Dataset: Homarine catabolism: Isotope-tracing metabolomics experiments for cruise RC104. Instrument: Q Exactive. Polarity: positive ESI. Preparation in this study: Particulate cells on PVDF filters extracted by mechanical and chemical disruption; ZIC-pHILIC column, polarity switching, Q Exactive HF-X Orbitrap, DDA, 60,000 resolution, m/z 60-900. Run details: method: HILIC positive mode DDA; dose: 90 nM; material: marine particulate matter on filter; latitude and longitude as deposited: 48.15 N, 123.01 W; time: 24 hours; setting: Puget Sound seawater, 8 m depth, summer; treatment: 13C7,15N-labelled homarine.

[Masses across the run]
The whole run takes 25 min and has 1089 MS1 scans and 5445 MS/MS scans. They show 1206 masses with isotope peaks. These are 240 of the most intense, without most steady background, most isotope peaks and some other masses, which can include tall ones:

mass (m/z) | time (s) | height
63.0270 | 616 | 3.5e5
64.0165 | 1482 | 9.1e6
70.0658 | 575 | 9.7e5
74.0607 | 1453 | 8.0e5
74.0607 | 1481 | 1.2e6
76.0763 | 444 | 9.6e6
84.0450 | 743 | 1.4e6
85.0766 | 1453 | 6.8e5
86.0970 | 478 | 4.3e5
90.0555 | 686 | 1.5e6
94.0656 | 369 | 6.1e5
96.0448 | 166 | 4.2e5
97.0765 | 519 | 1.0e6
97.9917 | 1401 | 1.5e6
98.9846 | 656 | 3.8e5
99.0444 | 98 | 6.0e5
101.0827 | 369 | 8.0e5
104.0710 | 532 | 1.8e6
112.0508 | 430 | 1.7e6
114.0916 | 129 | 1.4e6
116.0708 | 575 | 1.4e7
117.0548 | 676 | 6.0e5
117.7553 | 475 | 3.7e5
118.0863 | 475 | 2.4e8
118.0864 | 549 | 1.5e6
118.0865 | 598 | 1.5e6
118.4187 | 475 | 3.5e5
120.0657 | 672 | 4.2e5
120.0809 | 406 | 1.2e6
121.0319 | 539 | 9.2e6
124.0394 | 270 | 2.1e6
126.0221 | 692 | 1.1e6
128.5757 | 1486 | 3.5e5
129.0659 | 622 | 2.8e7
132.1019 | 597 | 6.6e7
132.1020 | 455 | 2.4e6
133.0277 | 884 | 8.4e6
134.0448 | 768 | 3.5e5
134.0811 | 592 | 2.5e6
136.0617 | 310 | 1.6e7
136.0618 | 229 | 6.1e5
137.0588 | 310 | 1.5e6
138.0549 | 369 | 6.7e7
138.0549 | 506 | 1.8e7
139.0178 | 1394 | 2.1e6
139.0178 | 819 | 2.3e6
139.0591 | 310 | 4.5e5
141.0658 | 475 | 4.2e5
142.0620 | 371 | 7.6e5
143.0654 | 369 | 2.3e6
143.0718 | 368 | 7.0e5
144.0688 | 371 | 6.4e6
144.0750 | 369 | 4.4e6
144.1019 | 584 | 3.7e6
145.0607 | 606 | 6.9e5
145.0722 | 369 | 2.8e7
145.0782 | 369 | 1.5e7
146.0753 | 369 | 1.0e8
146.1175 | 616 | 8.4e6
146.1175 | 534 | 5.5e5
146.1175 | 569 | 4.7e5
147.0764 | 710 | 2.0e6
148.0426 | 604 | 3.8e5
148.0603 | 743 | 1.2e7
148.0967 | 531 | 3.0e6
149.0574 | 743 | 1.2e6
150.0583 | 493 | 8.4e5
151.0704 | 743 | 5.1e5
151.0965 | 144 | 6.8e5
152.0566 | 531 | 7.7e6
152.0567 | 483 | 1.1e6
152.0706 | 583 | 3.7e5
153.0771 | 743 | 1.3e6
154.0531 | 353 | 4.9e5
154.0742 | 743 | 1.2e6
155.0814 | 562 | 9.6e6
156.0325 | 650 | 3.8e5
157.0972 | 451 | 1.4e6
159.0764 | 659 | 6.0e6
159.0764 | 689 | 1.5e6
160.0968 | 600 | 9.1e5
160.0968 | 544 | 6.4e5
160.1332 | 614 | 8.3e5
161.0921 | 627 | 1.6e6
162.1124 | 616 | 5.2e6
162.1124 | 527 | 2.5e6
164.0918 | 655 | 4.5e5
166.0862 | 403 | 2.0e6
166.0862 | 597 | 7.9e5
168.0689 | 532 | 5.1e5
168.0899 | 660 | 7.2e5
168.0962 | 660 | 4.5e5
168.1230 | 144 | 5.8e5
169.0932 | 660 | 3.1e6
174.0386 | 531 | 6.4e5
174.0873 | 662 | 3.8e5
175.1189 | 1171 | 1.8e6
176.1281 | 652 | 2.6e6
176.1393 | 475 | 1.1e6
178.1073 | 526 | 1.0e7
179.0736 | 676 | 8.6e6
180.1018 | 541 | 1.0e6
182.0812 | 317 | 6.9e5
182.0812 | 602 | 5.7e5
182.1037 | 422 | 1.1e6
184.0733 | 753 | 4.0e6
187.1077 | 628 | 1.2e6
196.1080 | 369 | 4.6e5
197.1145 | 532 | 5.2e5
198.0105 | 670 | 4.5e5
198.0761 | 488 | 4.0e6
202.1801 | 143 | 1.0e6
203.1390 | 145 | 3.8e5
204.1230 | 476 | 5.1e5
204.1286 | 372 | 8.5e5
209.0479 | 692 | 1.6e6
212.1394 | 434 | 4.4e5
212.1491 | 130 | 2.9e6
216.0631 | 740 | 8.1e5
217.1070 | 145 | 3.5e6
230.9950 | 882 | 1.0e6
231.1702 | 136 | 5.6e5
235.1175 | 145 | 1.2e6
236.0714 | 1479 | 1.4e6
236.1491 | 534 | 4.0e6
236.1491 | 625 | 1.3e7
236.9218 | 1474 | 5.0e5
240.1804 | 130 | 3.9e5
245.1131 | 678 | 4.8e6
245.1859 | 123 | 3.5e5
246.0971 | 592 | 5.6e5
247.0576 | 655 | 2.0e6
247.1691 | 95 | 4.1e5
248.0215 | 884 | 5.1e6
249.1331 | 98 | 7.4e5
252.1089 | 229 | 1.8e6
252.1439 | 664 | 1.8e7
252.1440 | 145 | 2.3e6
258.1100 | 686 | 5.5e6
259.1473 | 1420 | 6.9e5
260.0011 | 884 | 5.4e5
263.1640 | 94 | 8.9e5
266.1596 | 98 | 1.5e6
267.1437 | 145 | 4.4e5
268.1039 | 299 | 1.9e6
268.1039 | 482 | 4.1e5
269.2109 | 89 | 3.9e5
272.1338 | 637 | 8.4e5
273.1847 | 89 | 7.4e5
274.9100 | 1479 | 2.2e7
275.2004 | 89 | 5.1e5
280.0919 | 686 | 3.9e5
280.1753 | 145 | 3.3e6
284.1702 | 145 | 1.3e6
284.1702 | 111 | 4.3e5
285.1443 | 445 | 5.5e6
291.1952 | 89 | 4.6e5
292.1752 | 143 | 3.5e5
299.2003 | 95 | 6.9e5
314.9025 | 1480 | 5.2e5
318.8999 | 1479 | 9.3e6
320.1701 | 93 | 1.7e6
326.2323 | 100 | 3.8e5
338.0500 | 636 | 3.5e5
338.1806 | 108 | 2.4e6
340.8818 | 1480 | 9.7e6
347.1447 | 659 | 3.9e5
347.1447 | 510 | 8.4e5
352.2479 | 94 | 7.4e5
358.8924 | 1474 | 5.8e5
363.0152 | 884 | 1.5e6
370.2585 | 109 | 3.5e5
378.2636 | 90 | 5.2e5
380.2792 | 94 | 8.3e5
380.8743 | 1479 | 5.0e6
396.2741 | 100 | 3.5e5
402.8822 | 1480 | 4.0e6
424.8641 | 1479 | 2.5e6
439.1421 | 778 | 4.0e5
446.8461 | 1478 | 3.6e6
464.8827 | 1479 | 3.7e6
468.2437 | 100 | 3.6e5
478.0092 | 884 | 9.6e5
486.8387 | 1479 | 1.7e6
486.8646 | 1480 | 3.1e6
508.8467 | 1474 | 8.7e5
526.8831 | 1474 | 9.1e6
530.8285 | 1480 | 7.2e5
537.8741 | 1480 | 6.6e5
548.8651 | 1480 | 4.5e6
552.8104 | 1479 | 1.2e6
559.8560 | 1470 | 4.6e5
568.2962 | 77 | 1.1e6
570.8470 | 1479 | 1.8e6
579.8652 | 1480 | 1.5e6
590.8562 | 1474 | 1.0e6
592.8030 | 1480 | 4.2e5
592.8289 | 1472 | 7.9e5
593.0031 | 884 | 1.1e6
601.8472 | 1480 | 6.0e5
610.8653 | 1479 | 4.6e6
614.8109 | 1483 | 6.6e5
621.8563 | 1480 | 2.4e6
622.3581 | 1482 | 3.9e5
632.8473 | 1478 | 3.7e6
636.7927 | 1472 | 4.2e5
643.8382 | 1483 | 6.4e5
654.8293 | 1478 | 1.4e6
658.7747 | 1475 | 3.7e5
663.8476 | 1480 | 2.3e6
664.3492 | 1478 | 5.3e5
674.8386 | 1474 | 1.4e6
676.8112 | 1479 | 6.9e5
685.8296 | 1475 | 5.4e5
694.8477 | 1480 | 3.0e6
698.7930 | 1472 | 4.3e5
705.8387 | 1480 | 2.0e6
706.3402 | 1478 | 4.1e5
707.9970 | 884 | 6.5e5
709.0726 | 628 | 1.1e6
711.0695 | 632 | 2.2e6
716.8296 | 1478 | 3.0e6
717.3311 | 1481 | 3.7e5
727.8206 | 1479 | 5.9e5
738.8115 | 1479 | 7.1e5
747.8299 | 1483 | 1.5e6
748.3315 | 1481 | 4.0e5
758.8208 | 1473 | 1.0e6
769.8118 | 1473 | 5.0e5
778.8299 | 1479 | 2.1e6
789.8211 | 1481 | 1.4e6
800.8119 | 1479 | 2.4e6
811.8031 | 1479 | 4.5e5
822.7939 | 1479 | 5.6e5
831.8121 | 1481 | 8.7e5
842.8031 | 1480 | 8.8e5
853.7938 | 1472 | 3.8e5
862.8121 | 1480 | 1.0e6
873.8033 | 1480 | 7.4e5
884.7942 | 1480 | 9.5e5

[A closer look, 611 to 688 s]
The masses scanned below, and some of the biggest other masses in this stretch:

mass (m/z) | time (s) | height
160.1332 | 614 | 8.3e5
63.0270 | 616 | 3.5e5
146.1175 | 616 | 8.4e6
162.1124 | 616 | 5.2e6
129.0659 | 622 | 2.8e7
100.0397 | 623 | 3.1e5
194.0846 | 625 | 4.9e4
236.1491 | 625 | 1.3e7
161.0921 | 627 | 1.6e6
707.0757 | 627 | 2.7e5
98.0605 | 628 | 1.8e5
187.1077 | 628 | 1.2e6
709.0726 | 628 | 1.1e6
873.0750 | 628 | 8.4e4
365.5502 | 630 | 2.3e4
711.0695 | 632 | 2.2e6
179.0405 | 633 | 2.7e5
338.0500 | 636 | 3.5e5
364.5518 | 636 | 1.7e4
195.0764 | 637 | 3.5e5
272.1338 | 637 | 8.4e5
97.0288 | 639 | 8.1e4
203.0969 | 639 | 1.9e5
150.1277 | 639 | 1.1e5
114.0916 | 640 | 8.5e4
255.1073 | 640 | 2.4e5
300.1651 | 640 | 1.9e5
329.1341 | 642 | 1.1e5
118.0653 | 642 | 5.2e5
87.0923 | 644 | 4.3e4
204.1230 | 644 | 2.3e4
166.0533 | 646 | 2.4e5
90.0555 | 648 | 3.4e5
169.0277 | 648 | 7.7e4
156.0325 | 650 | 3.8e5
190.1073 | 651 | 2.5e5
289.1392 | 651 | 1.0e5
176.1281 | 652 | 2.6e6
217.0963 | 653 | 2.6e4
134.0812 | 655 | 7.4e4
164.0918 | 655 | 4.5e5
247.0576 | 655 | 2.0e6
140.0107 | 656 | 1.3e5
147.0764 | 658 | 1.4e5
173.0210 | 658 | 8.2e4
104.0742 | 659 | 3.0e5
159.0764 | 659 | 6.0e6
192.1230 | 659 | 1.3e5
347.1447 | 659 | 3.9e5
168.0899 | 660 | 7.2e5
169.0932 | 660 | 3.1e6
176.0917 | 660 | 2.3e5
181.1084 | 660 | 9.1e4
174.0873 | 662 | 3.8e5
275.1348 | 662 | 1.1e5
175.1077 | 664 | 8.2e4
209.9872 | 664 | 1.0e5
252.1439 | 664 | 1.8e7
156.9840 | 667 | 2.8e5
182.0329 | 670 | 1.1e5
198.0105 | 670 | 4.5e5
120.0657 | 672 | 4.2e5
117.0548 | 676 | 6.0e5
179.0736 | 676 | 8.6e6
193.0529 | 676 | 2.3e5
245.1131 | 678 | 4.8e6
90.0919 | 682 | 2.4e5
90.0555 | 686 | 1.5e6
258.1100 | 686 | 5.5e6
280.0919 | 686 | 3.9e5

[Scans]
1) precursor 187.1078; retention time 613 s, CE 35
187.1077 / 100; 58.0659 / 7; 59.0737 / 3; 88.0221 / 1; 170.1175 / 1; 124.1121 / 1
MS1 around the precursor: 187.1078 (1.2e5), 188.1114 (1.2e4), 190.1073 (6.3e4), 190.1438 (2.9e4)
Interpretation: Likely formula C8H15N2O3 ([M]+, ion C8H15N2O3+).
Ranked candidates for C8H15N2O3 [M]+:
  C[N+](C)(C)N1C(=O)CCC1C(=O)O (in silico): 0.16
  not listed: 0.84
Peak assignments:
  58.0659 C3H8N+
  187.1077 C8H15N2O3+ precursor

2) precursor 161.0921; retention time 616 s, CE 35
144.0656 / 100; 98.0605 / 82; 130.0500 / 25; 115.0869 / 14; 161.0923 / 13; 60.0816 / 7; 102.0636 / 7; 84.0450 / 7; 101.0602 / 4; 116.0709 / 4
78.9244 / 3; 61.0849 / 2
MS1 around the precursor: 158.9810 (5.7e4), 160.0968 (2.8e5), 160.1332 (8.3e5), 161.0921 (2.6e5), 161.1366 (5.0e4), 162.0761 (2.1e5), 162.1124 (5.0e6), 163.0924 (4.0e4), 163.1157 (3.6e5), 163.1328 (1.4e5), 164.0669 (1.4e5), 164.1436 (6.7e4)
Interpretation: [M+H]+ of C6H12N2O3; best candidate, uncertain: 5-amino-2-(methylamino)-5-oxopentanoic acid, CNC(CCC(N)=O)C(=O)O. Class: Carboxylic acids and derivatives.
Ranked candidates for C6H12N2O3 [M+H]+:
  5-amino-2-(methylamino)-5-oxopentanoic acid, CNC(CCC(N)=O)C(=O)O: 0.68
  not listed: 0.32
Peak assignments:
  60.0816 C3H10N+
  84.0450 C4H6NO+ loss of C2H7NO2
  98.0605 C5H8NO+ loss of CH5NO2
  101.0602 C5H9O2+ loss of CH4N2O
  115.0869 C5H11N2O+ loss of CH2O2
  116.0709 C5H10NO2+ loss of CH3NO
  130.0500 C5H8NO3+ loss of CH5N
  144.0656 C6H10NO3+ loss of NH3
  161.0923 C6H13N2O3+ precursor

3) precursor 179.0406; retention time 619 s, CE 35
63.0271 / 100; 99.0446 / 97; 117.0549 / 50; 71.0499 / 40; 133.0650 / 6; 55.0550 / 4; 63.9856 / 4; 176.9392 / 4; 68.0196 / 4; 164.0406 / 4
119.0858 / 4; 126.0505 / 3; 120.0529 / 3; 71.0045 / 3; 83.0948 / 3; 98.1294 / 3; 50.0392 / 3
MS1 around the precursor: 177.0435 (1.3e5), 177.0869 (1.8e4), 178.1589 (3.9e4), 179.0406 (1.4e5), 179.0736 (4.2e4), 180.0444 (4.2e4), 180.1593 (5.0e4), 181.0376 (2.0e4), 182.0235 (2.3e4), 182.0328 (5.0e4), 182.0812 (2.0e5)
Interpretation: Formula: undetermined. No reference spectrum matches.

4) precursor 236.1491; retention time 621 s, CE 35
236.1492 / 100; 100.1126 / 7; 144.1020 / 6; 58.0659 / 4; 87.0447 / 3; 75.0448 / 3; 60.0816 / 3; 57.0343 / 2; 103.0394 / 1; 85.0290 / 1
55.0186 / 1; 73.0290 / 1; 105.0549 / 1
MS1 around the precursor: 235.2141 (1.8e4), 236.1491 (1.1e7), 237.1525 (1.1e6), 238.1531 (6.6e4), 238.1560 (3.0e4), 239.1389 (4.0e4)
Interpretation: Composition C10H22NO5+; not identified further.
Peak assignments:
  55.0186 C3H3O+
  57.0343 C3H5O+
  58.0659 C3H8N+
  60.0816 C3H10N+
  73.0290 C3H5O2+
  75.0448 C3H7O2+
  85.0290 C4H5O2+
  87.0447 C4H7O2+
  100.1126 C6H14N+
  103.0394 C4H7O3+
  105.0549 C4H9O3+
  144.1020 C7H14NO2+ loss of C3H8O3
  236.1492 C10H22NO5+ precursor

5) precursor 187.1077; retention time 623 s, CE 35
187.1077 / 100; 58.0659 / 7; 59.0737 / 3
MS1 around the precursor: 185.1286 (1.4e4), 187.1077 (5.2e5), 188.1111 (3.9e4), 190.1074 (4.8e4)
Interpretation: Likely formula C8H15N2O3 ([M]+, ion C8H15N2O3+).
Ranked candidates for C8H15N2O3 [M]+:
  C[N+](C)(C)N1C(=O)CCC1C(=O)O (in silico): 0.17
  not listed: 0.83
Peak assignments:
  58.0659 C3H8N+
  187.1077 C8H15N2O3+ precursor

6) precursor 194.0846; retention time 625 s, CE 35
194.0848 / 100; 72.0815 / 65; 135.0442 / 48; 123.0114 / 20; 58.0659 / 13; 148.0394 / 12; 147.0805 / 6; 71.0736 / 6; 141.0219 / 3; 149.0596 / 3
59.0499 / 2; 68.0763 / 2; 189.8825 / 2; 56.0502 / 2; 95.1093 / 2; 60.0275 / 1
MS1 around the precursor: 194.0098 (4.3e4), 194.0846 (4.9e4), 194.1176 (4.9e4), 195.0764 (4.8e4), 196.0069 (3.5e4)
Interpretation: Tentative composition C7H16NO3S+. The spectrum may be mixed.
Peak assignments:
  58.0659 C3H8N+
  72.0815 C4H10N+
  123.0114 C3H7O3S+ loss of C4H9N
  194.0848 C7H16NO3S+ precursor

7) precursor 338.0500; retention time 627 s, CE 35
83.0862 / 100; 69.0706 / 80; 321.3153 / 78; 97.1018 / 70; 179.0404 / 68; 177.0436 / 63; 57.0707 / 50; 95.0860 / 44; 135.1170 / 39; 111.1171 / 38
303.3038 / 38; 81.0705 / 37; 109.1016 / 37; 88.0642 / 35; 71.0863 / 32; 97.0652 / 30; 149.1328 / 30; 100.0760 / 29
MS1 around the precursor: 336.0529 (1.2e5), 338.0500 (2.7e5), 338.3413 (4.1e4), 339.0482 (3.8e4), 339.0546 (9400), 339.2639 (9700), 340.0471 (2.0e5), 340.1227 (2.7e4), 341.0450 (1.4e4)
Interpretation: By mass alone: 135.1170 C10H15+, 111.1171 C8H15+, 109.1016 C8H13+, 100.0760 C5H10NO+, 97.1018 C7H13+, 97.0652 C6H9O+, 95.0860 C7H11+, 83.0862 C6H11+, 81.0705 C6H9+, 71.0863 C5H11+. Formula: undetermined. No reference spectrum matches.

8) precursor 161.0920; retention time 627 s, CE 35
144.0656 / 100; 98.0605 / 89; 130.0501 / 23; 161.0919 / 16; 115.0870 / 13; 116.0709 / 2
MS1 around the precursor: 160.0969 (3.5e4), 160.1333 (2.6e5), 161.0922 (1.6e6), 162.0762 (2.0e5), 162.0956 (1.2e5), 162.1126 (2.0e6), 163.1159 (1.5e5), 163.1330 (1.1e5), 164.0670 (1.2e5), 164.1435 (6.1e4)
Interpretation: [M+H]+ of C6H12N2O3; best candidate, uncertain: 5-amino-2-(methylamino)-5-oxopentanoic acid, CNC(CCC(N)=O)C(=O)O. Class: Carboxylic acids and derivatives.
Ranked candidates for C6H12N2O3 [M+H]+:
  5-amino-2-(methylamino)-5-oxopentanoic acid, CNC(CCC(N)=O)C(=O)O: 0.68
  not listed: 0.32
Peak assignments:
  98.0605 C5H8NO+ loss of CH5NO2
  115.0870 C5H11N2O+ loss of CH2O2
  130.0501 C5H8NO3+ loss of CH5N
  144.0656 C6H10NO3+ loss of NH3
  161.0919 C6H13N2O3+ precursor

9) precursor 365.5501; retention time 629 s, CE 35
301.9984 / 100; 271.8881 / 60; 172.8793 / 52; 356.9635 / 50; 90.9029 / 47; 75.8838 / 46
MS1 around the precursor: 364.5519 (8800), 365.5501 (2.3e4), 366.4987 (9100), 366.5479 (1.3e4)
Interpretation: Reads as inorganic or metal-containing ion.

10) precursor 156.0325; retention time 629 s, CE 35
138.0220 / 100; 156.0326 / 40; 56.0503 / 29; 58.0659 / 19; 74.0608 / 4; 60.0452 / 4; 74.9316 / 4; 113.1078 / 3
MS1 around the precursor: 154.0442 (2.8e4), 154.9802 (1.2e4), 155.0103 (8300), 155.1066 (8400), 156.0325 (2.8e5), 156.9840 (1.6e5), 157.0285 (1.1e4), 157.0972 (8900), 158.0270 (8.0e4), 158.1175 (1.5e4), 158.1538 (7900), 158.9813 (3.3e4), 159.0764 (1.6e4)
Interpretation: Putatively Cysteinolic acid (C3H9NO4S, [M+H]+): NC(CO)CS(=O)(=O)O.
Peak assignments:
  56.0503 C3H6N+
  58.0659 C3H8N+ loss of H2O4S
  60.0452 C2H6NO+ loss of CH4O3S
  74.0608 C3H8NO+ loss of H2O3S
  138.0220 C3H8NO3S+ loss of H2O
  156.0326 C3H10NO4S+ precursor

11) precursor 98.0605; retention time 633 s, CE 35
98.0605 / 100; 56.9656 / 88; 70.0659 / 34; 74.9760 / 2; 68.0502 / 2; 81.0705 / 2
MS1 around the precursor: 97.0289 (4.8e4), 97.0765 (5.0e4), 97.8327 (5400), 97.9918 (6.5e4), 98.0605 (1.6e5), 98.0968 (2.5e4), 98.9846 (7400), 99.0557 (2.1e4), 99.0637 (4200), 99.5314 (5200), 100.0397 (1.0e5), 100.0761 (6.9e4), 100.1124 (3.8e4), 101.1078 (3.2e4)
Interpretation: This mass peaks at the same time as that of scan 2, which has this ion among its fragments, so it may be a piece formed before the scan. From this scan alone: Losses from the precursor: CO to 70.0659. By mass alone: 70.0659 C4H8N+. Possible markers: 70.0659 (proline immonium). Formula: undetermined. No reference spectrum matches.

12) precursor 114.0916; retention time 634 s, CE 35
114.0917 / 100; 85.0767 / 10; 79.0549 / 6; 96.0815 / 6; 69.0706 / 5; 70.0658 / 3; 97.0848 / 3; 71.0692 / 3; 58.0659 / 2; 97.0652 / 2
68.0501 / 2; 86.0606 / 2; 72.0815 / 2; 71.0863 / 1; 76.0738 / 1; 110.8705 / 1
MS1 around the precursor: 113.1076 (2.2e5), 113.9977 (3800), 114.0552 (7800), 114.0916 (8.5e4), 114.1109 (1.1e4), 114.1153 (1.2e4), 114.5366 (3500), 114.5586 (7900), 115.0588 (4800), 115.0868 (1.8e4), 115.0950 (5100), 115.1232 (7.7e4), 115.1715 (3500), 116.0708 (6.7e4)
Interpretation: Likely formula C6H11NO ([M+H]+, ion C6H12NO+).
Ranked candidates for C6H13NO2 [M+H-H2O]+:
  Aminocaproic acid, NCCCCCC(=O)O: 0.08
  Leucine, CC(C)CC(N)C(=O)O: 0.03
  not listed: 0.89
Peak assignments:
  58.0659 C3H8N+ loss of C3H4O
  68.0501 C4H6N+ loss of C2H6O
  69.0706 C5H9+ loss of CH3NO
  70.0658 C4H8N+ loss of C2H4O
  71.0863 C5H11+ loss of HNCO
  72.0815 C4H10N+ loss of C2H2O
  79.0549 C6H7+ loss of H2O + NH3
  86.0606 C4H8NO+ loss of C2H4
  96.0815 C6H10N+ loss of H2O
  97.0652 C6H9O+ loss of NH3
  114.0917 C6H12NO+ precursor

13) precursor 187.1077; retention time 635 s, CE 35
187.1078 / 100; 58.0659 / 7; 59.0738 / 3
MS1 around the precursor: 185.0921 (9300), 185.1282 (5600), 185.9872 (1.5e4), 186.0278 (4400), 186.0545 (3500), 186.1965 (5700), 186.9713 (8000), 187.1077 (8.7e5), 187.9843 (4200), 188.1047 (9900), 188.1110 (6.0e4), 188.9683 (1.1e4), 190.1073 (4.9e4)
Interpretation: Likely formula C8H15N2O3 ([M]+, ion C8H15N2O3+).
Ranked candidates for C8H15N2O3 [M]+:
  C[N+](C)(C)N1C(=O)CCC1C(=O)O (in silico): 0.17
  not listed: 0.83
Peak assignments:
  58.0659 C3H8N+
  187.1078 C8H15N2O3+ precursor

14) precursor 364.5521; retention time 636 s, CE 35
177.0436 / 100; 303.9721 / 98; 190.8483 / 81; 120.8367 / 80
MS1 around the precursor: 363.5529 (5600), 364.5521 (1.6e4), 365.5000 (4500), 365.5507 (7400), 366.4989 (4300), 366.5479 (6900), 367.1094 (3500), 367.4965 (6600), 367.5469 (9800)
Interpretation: Reads as inorganic or metal-containing ion.

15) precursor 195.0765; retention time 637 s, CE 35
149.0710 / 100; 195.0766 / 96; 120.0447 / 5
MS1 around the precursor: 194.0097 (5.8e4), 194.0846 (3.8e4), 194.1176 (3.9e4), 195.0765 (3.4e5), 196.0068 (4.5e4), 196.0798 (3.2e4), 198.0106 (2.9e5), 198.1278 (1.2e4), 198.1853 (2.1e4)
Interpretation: Likely formula C9H10N2O3 ([M+H]+, ion C9H11N2O3+).
Peak assignments:
  120.0447 C7H6NO+ loss of C2H5NO2
  149.0710 C8H9N2O+ loss of CH2O2
  195.0766 C9H11N2O3+ precursor

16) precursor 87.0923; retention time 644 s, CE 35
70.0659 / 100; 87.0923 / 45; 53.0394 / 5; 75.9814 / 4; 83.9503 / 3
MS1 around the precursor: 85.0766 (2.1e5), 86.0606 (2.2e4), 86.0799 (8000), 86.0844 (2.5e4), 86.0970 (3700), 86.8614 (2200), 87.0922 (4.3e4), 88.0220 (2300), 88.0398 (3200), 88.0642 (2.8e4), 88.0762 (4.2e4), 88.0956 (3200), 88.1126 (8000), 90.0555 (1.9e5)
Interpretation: Likely formula C4H10N2 ([M+H]+, ion C4H11N2+).
Ranked candidates for C4H10N2 [M+H]+:
  2-methylprop-1-ene-1,1-diamine, CC(C)=C(N)N: 0.11
  1-imino-2-methylpropan-2-amine, CC(C)(N)C=N: 0.04
  but-3-ene-1,1-diamine, C=CCC(N)N: 0.04
  2-(methylideneamino)propan-2-amine, C=NC(C)(C)N: 0.04
  pyrrolidin-3-amine, NC1CCNC1: 0.03
  not listed: 0.74
Peak assignments:
  70.0659 C4H8N+ loss of NH3
  87.0923 C4H11N2+ precursor

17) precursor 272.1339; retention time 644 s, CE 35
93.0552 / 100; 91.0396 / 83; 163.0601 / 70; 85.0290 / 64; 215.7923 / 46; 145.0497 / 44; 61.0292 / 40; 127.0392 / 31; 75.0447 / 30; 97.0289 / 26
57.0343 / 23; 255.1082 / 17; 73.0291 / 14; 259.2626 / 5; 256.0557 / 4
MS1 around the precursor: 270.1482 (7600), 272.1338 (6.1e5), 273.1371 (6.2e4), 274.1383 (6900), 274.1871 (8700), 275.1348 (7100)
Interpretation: [M+NH4]+ of C9H18O8; a weak lead is 2-(alpha-galactosyl)glycerol, OCC(CO)OC1OC(CO)C(O)C(O)C1O or something close to it.
Peak assignments:
  57.0343 C3H5O+
  61.0292 C2H5O2+
  73.0291 C3H5O2+
  75.0447 C3H7O2+
  85.0290 C4H5O2+
  91.0396 C3H7O3+
  93.0552 C3H9O3+
  97.0289 C5H5O2+
  127.0392 C6H7O3+
  145.0497 C6H9O4+
  163.0601 C6H11O5+
  255.1082 C9H19O8+ loss of NH3

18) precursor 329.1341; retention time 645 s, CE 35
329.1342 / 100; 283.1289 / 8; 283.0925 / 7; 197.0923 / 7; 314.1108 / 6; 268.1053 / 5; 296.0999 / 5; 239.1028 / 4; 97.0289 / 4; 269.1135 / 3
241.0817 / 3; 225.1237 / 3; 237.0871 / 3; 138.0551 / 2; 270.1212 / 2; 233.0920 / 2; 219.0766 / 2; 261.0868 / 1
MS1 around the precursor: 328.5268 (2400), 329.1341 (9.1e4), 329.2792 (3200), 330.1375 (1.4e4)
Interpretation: [M+H]+ of C14H20N2O7; best candidate, uncertain: CC=C(NC1=C(OC)C(=NCC(=O)O)CC(O)(CO)C1)C(=O)O. Class: Carboxylic acids and derivatives.
Ranked candidates for C14H20N2O7 [M+H]+:
  CC=C(NC1=C(OC)C(=NCC(=O)O)CC(O)(CO)C1)C(=O)O: 0.57
  COC1=C(NCC(=O)O)CC(=CO)C=C1NC(C(=O)O)C(C)O: 0.09
  not listed: 0.34
Peak assignments:
  97.0289 C5H5O2+
  138.0551 C7H8NO2+
  197.0923 C9H13N2O3+
  219.0766 C11H11N2O3+
  225.1237 C11H17N2O3+
  233.0920 C12H13N2O3+
  237.0871 C11H13N2O4+ loss of C3H8O3
  239.1028 C11H15N2O4+ loss of C3H6O3
  241.0817 C10H13N2O5+ loss of C4H8O2
  261.0868 C13H13N2O4+
  268.1053 C12H16N2O5+•
  269.1135 C12H17N2O5+ loss of C2H4O2
  270.1212 C12H18N2O5+•
  283.0925 C12H15N2O6+ loss of C2H6O
  283.1289 C13H19N2O5+ loss of CH2O2
  314.1108 C13H18N2O7+•
  329.1342 C14H21N2O7+ precursor

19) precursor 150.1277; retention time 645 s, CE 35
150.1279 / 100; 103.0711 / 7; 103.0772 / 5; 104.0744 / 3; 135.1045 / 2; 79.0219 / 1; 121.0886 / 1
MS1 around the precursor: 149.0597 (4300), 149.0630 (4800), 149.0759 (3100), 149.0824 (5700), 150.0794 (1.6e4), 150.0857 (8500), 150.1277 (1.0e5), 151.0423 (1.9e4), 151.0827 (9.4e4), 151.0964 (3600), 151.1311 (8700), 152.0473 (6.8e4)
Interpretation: Tentative composition C10H16N+.

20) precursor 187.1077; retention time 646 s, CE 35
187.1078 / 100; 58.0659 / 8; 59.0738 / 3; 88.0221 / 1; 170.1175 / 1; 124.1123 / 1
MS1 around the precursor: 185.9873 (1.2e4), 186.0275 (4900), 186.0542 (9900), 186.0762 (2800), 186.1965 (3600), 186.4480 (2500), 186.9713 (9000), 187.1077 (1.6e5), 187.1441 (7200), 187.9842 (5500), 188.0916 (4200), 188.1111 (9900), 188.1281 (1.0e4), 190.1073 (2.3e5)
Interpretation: Likely formula C8H15N2O3 ([M]+, ion C8H15N2O3+).
Ranked candidates for C8H15N2O3 [M]+:
  C[N+](C)(C)N1C(=O)CCC1C(=O)O (in silico): 0.16
  not listed: 0.84
Peak assignments:
  58.0659 C3H8N+
  187.1078 C8H15N2O3+ precursor

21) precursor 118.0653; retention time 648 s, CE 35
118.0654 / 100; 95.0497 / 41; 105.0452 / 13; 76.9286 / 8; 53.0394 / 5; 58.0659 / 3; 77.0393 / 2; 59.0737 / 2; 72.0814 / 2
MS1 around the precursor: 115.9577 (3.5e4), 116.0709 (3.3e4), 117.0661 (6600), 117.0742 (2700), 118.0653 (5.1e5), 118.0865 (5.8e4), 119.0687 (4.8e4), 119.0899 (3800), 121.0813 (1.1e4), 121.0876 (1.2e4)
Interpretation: Tentative composition C8H8N+.

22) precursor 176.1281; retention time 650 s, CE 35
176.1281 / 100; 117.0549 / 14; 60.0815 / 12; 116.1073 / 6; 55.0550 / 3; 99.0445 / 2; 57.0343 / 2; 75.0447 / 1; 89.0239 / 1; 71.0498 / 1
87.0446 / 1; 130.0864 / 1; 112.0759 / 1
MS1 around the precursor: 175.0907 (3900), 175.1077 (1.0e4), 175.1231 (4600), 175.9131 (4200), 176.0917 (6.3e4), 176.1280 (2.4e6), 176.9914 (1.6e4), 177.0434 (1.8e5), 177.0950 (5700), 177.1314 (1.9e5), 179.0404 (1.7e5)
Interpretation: Composition C8H18NO3+; not identified further.
Peak assignments:
  55.0550 C4H7+
  57.0343 C3H5O+
  60.0815 C3H10N+
  71.0498 C4H7O+
  75.0447 C3H7O2+
  87.0446 C4H7O2+ loss of C4H11NO
  89.0239 C3H5O3+ loss of C5H13N
  99.0445 C5H7O2+
  112.0759 C6H10NO+
  116.1073 C6H14NO+ loss of C2H4O2
  117.0549 C5H9O3+ loss of C3H9N
  130.0864 C6H12NO2+ loss of C2H6O
  176.1281 C8H18NO3+ precursor

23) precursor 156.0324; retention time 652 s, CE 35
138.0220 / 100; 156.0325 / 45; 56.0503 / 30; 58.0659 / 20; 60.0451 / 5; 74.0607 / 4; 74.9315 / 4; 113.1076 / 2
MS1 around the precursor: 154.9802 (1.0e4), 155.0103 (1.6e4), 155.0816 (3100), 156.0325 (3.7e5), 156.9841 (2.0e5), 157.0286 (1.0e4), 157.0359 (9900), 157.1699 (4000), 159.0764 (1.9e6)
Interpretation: C3H9NO4S, seen as [M+H]+. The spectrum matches Cysteinolic acid, C(C(N)CO)S(=O)(=O)O (MSI level 2).
Peak assignments:
  56.0503 C3H6N+
  58.0659 C3H8N+ loss of H2O4S
  60.0451 C2H6NO+ loss of CH4O3S
  74.0607 C3H8NO+ loss of H2O3S
  138.0220 C3H8NO3S+ loss of H2O
  156.0325 C3H10NO4S+ precursor

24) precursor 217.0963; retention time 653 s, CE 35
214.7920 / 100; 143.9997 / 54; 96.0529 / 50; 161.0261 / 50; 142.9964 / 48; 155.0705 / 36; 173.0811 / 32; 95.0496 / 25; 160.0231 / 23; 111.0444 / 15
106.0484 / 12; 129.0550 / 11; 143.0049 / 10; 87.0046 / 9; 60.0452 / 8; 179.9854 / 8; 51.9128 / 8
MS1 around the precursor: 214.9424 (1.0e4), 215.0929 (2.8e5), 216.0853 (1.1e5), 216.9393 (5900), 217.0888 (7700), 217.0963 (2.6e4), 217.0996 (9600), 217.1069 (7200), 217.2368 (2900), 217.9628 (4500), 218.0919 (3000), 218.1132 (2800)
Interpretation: By mass alone: 155.0705 C8H11O3+, 111.0444 C6H7O2+, 95.0496 C6H7O+. Formula: undetermined. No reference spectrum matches. The spectrum may be mixed.

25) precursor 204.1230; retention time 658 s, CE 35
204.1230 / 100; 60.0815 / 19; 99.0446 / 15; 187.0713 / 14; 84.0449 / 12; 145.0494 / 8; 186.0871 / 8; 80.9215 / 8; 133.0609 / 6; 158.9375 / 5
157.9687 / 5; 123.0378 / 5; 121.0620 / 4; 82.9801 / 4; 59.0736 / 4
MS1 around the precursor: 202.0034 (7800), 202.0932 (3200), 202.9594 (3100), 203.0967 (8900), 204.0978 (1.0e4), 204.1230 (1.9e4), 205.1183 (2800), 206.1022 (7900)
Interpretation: Tentative composition C9H18NO4+.

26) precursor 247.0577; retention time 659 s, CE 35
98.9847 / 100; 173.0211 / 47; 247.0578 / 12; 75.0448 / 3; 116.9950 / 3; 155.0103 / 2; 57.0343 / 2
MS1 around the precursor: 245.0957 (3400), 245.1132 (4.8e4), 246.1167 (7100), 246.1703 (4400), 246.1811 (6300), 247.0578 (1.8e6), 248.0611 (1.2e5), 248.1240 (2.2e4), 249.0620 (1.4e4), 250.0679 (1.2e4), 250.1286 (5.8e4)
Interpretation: Likely glycero-3-phospho-(1'-glycerol), O=P(O)(OCC(O)CO)OCC(O)CO (C6H15O8P, [M+H]+).
Ranked candidates for C6H15O8P [M+H]+:
  glycero-3-phospho-(1'-glycerol), O=P(O)(OCC(O)CO)OCC(O)CO: 0.72
  O=P(O)(OCC(O)CO)OC(CO)CO: 0.04
  not listed: 0.24
Peak assignments:
  98.9847 H4O4P+
  173.0211 C3H10O6P+ loss of C3H6O2
  247.0578 C6H16O8P+ precursor

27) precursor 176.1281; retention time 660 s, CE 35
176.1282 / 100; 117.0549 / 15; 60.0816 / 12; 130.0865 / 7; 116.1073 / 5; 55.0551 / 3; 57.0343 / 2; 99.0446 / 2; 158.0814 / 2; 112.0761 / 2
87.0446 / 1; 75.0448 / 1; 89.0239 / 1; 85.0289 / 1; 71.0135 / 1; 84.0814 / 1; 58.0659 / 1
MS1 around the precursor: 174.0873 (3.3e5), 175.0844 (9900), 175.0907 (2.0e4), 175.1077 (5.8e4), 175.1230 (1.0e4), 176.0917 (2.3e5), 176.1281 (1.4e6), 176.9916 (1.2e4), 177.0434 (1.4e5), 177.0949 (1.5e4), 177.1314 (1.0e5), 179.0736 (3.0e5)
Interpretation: Composition C8H18NO3+; not identified further.
Peak assignments:
  55.0551 C4H7+
  57.0343 C3H5O+
  60.0816 C3H10N+
  71.0135 C3H3O2+
  75.0448 C3H7O2+
  84.0814 C5H10N+ loss of C3H8O3
  85.0289 C4H5O2+
  87.0446 C4H7O2+ loss of C4H11NO
  89.0239 C3H5O3+ loss of C5H13N
  99.0446 C5H7O2+
  112.0761 C6H10NO+
  116.1073 C6H14NO+ loss of C2H4O2
  117.0549 C5H9O3+ loss of C3H9N
  130.0865 C6H12NO2+ loss of C2H6O
  176.1282 C8H18NO3+ precursor

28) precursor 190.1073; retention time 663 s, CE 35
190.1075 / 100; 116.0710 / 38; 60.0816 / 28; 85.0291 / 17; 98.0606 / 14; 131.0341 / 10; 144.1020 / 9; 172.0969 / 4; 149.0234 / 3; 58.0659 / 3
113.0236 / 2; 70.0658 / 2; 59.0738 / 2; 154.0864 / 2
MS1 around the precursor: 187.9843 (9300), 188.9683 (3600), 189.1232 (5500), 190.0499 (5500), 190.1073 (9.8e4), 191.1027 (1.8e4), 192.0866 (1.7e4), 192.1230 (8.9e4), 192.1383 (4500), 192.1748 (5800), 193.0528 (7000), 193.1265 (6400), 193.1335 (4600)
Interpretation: Composition C8H16NO4+; not identified further.
Peak assignments:
  58.0659 C3H8N+
  60.0816 C3H10N+
  70.0658 C4H8N+
  85.0291 C4H5O2+
  98.0606 C5H8NO+ loss of C3H8O3
  113.0236 C5H5O3+
  116.0710 C5H10NO2+ loss of C3H6O2
  131.0341 C5H7O4+ loss of C3H9N
  144.1020 C7H14NO2+ loss of CH2O2
  154.0864 C8H12NO2+ loss of 2 H2O
  172.0969 C8H14NO3+ loss of H2O
  190.1075 C8H16NO4+ precursor

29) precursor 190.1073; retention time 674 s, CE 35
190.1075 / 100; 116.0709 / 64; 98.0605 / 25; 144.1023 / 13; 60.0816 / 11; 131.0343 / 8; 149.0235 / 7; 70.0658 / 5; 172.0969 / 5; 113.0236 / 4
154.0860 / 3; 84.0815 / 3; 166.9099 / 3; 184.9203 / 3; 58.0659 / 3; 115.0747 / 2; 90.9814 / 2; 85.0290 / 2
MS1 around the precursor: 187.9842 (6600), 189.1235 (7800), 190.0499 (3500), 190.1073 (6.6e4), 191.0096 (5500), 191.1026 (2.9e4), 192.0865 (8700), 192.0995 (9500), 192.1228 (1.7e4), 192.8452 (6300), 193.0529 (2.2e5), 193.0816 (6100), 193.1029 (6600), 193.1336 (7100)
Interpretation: Composition C8H16NO4+; not identified further.
Peak assignments:
  58.0659 C3H8N+
  60.0816 C3H10N+
  70.0658 C4H8N+
  84.0815 C5H10N+
  98.0605 C5H8NO+ loss of C3H8O3
  113.0236 C5H5O3+
  116.0709 C5H10NO2+ loss of C3H6O2
  131.0343 C5H7O4+ loss of C3H9N
  144.1023 C7H14NO2+ loss of CH2O2
  154.0860 C8H12NO2+ loss of 2 H2O
  172.0969 C8H14NO3+ loss of H2O
  190.1075 C8H16NO4+ precursor

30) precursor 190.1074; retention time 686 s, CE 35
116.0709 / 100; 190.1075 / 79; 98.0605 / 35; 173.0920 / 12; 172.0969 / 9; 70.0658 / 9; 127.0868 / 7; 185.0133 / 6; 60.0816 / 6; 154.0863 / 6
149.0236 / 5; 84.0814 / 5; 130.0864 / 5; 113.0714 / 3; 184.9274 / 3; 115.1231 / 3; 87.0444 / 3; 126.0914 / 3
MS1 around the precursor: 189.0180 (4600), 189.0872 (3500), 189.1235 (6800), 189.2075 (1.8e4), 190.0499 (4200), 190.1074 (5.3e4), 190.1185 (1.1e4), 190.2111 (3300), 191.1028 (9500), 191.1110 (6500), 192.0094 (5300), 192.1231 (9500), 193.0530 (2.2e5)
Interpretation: Composition C8H16NO4+; not identified further. Class: Carboxylic acids and derivatives.
Peak assignments:
  60.0816 C3H10N+
  70.0658 C4H8N+
  84.0814 C5H10N+
  98.0605 C5H8NO+ loss of C3H8O3
  116.0709 C5H10NO2+ loss of C3H6O2
  130.0864 C6H12NO2+ loss of C2H4O2
  154.0863 C8H12NO2+ loss of 2 H2O
  172.0969 C8H14NO3+ loss of H2O
  190.1075 C8H16NO4+ precursor

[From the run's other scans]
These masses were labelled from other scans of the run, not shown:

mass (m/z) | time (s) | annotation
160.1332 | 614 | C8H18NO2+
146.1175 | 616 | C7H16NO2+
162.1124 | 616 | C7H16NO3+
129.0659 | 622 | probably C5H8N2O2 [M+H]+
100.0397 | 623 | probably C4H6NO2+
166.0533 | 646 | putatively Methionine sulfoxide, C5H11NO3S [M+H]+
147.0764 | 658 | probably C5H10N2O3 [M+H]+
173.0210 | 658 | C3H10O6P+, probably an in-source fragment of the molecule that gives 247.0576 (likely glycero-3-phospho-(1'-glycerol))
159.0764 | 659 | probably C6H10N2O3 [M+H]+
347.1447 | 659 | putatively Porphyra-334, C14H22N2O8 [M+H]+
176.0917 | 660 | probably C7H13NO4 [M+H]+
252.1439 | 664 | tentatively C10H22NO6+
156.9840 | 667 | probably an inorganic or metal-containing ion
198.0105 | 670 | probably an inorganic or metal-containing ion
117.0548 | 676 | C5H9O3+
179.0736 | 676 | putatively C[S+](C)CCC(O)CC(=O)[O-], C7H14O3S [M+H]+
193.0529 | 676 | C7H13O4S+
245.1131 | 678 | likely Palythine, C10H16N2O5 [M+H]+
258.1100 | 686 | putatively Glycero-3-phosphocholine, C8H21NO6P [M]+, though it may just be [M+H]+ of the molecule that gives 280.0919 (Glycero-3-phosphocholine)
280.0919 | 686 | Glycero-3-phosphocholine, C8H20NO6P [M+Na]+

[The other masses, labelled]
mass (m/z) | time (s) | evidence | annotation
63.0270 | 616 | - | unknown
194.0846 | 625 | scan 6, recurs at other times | tentatively C7H16NO3S+ (the spectrum may be mixed) (perhaps background, or a peak's tail)
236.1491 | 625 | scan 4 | C10H22NO5+
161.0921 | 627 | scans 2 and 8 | tentatively 5-amino-2-(methylamino)-5-oxopentanoic acid, C6H12N2O3 [M+H]+
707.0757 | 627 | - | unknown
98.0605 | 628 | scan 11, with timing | probably an in-source fragment of the molecule that gives 161.0921 (tentatively 5-amino-2-(methylamino)-5-oxopentanoic acid)
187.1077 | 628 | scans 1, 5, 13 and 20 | probably C8H15N2O3 [M]+
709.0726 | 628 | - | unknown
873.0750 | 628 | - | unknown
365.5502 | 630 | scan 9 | probably an inorganic or metal-containing ion
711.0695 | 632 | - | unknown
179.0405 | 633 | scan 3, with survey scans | probably an isotope peak of 177.0435
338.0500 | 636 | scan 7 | unknown
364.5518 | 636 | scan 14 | probably an inorganic or metal-containing ion
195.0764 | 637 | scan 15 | probably C9H10N2O3 [M+H]+
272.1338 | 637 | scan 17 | tentatively 2-(alpha-galactosyl)glycerol or an isomer, C9H18O8 [M+NH4]+
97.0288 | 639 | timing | probably an in-source fragment of the molecule that gives 272.1338 (tentatively 2-(alpha-galactosyl)glycerol or an isomer)
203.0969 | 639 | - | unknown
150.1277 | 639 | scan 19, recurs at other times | tentatively C10H16N+ (perhaps background, or a peak's tail)
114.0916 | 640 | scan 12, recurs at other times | probably C6H11NO [M+H]+ (perhaps background, or a peak's tail)
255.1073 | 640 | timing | probably [M+H]+ of the molecule that gives 272.1338 (tentatively 2-(alpha-galactosyl)glycerol or an isomer)
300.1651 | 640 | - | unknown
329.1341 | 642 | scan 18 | tentatively CC=C(NC1=C(OC)C(=NCC(=O)O)CC(O)(CO)C1)C(=O)O, C14H20N2O7 [M+H]+
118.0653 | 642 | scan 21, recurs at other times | tentatively C8H8N+ (perhaps background, or a peak's tail)
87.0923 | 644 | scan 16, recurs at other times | probably C4H10N2 [M+H]+ (perhaps background, or a peak's tail)
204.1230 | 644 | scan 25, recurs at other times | tentatively C9H18NO4+ (perhaps background, or a peak's tail)
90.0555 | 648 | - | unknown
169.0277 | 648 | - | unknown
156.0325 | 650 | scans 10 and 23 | putatively Cysteinolic acid, C3H9NO4S [M+H]+
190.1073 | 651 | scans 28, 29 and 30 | C8H16NO4+
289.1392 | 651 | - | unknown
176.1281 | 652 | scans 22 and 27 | C8H18NO3+
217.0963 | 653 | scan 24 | unknown
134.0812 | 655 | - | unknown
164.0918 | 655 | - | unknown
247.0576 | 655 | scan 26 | likely glycero-3-phospho-(1'-glycerol), C6H15O8P [M+H]+
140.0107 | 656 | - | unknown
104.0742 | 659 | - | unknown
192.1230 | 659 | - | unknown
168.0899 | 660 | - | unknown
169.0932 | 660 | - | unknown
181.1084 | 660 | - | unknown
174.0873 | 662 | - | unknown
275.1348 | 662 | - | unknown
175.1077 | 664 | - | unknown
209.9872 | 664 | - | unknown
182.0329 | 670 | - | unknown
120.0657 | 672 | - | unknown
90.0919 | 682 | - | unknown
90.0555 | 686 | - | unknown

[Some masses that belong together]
- At 627 s, 2 masses probably come from one molecule, tentatively 5-amino-2-(methylamino)-5-oxopentanoic acid (C6H12N2O3): 161.0921 [M+H]+ and 98.0605 fragment.
- At 637 s, 3 masses probably come from one molecule, tentatively 2-(alpha-galactosyl)glycerol or an isomer (C9H18O8): 272.1338 [M+NH4]+, 255.1073 [M+H]+ and 97.0288 fragment.
- At 655 s, 2 masses probably come from one molecule, likely glycero-3-phospho-(1'-glycerol) (C6H15O8P): 247.0576 [M+H]+ and 173.0210 fragment.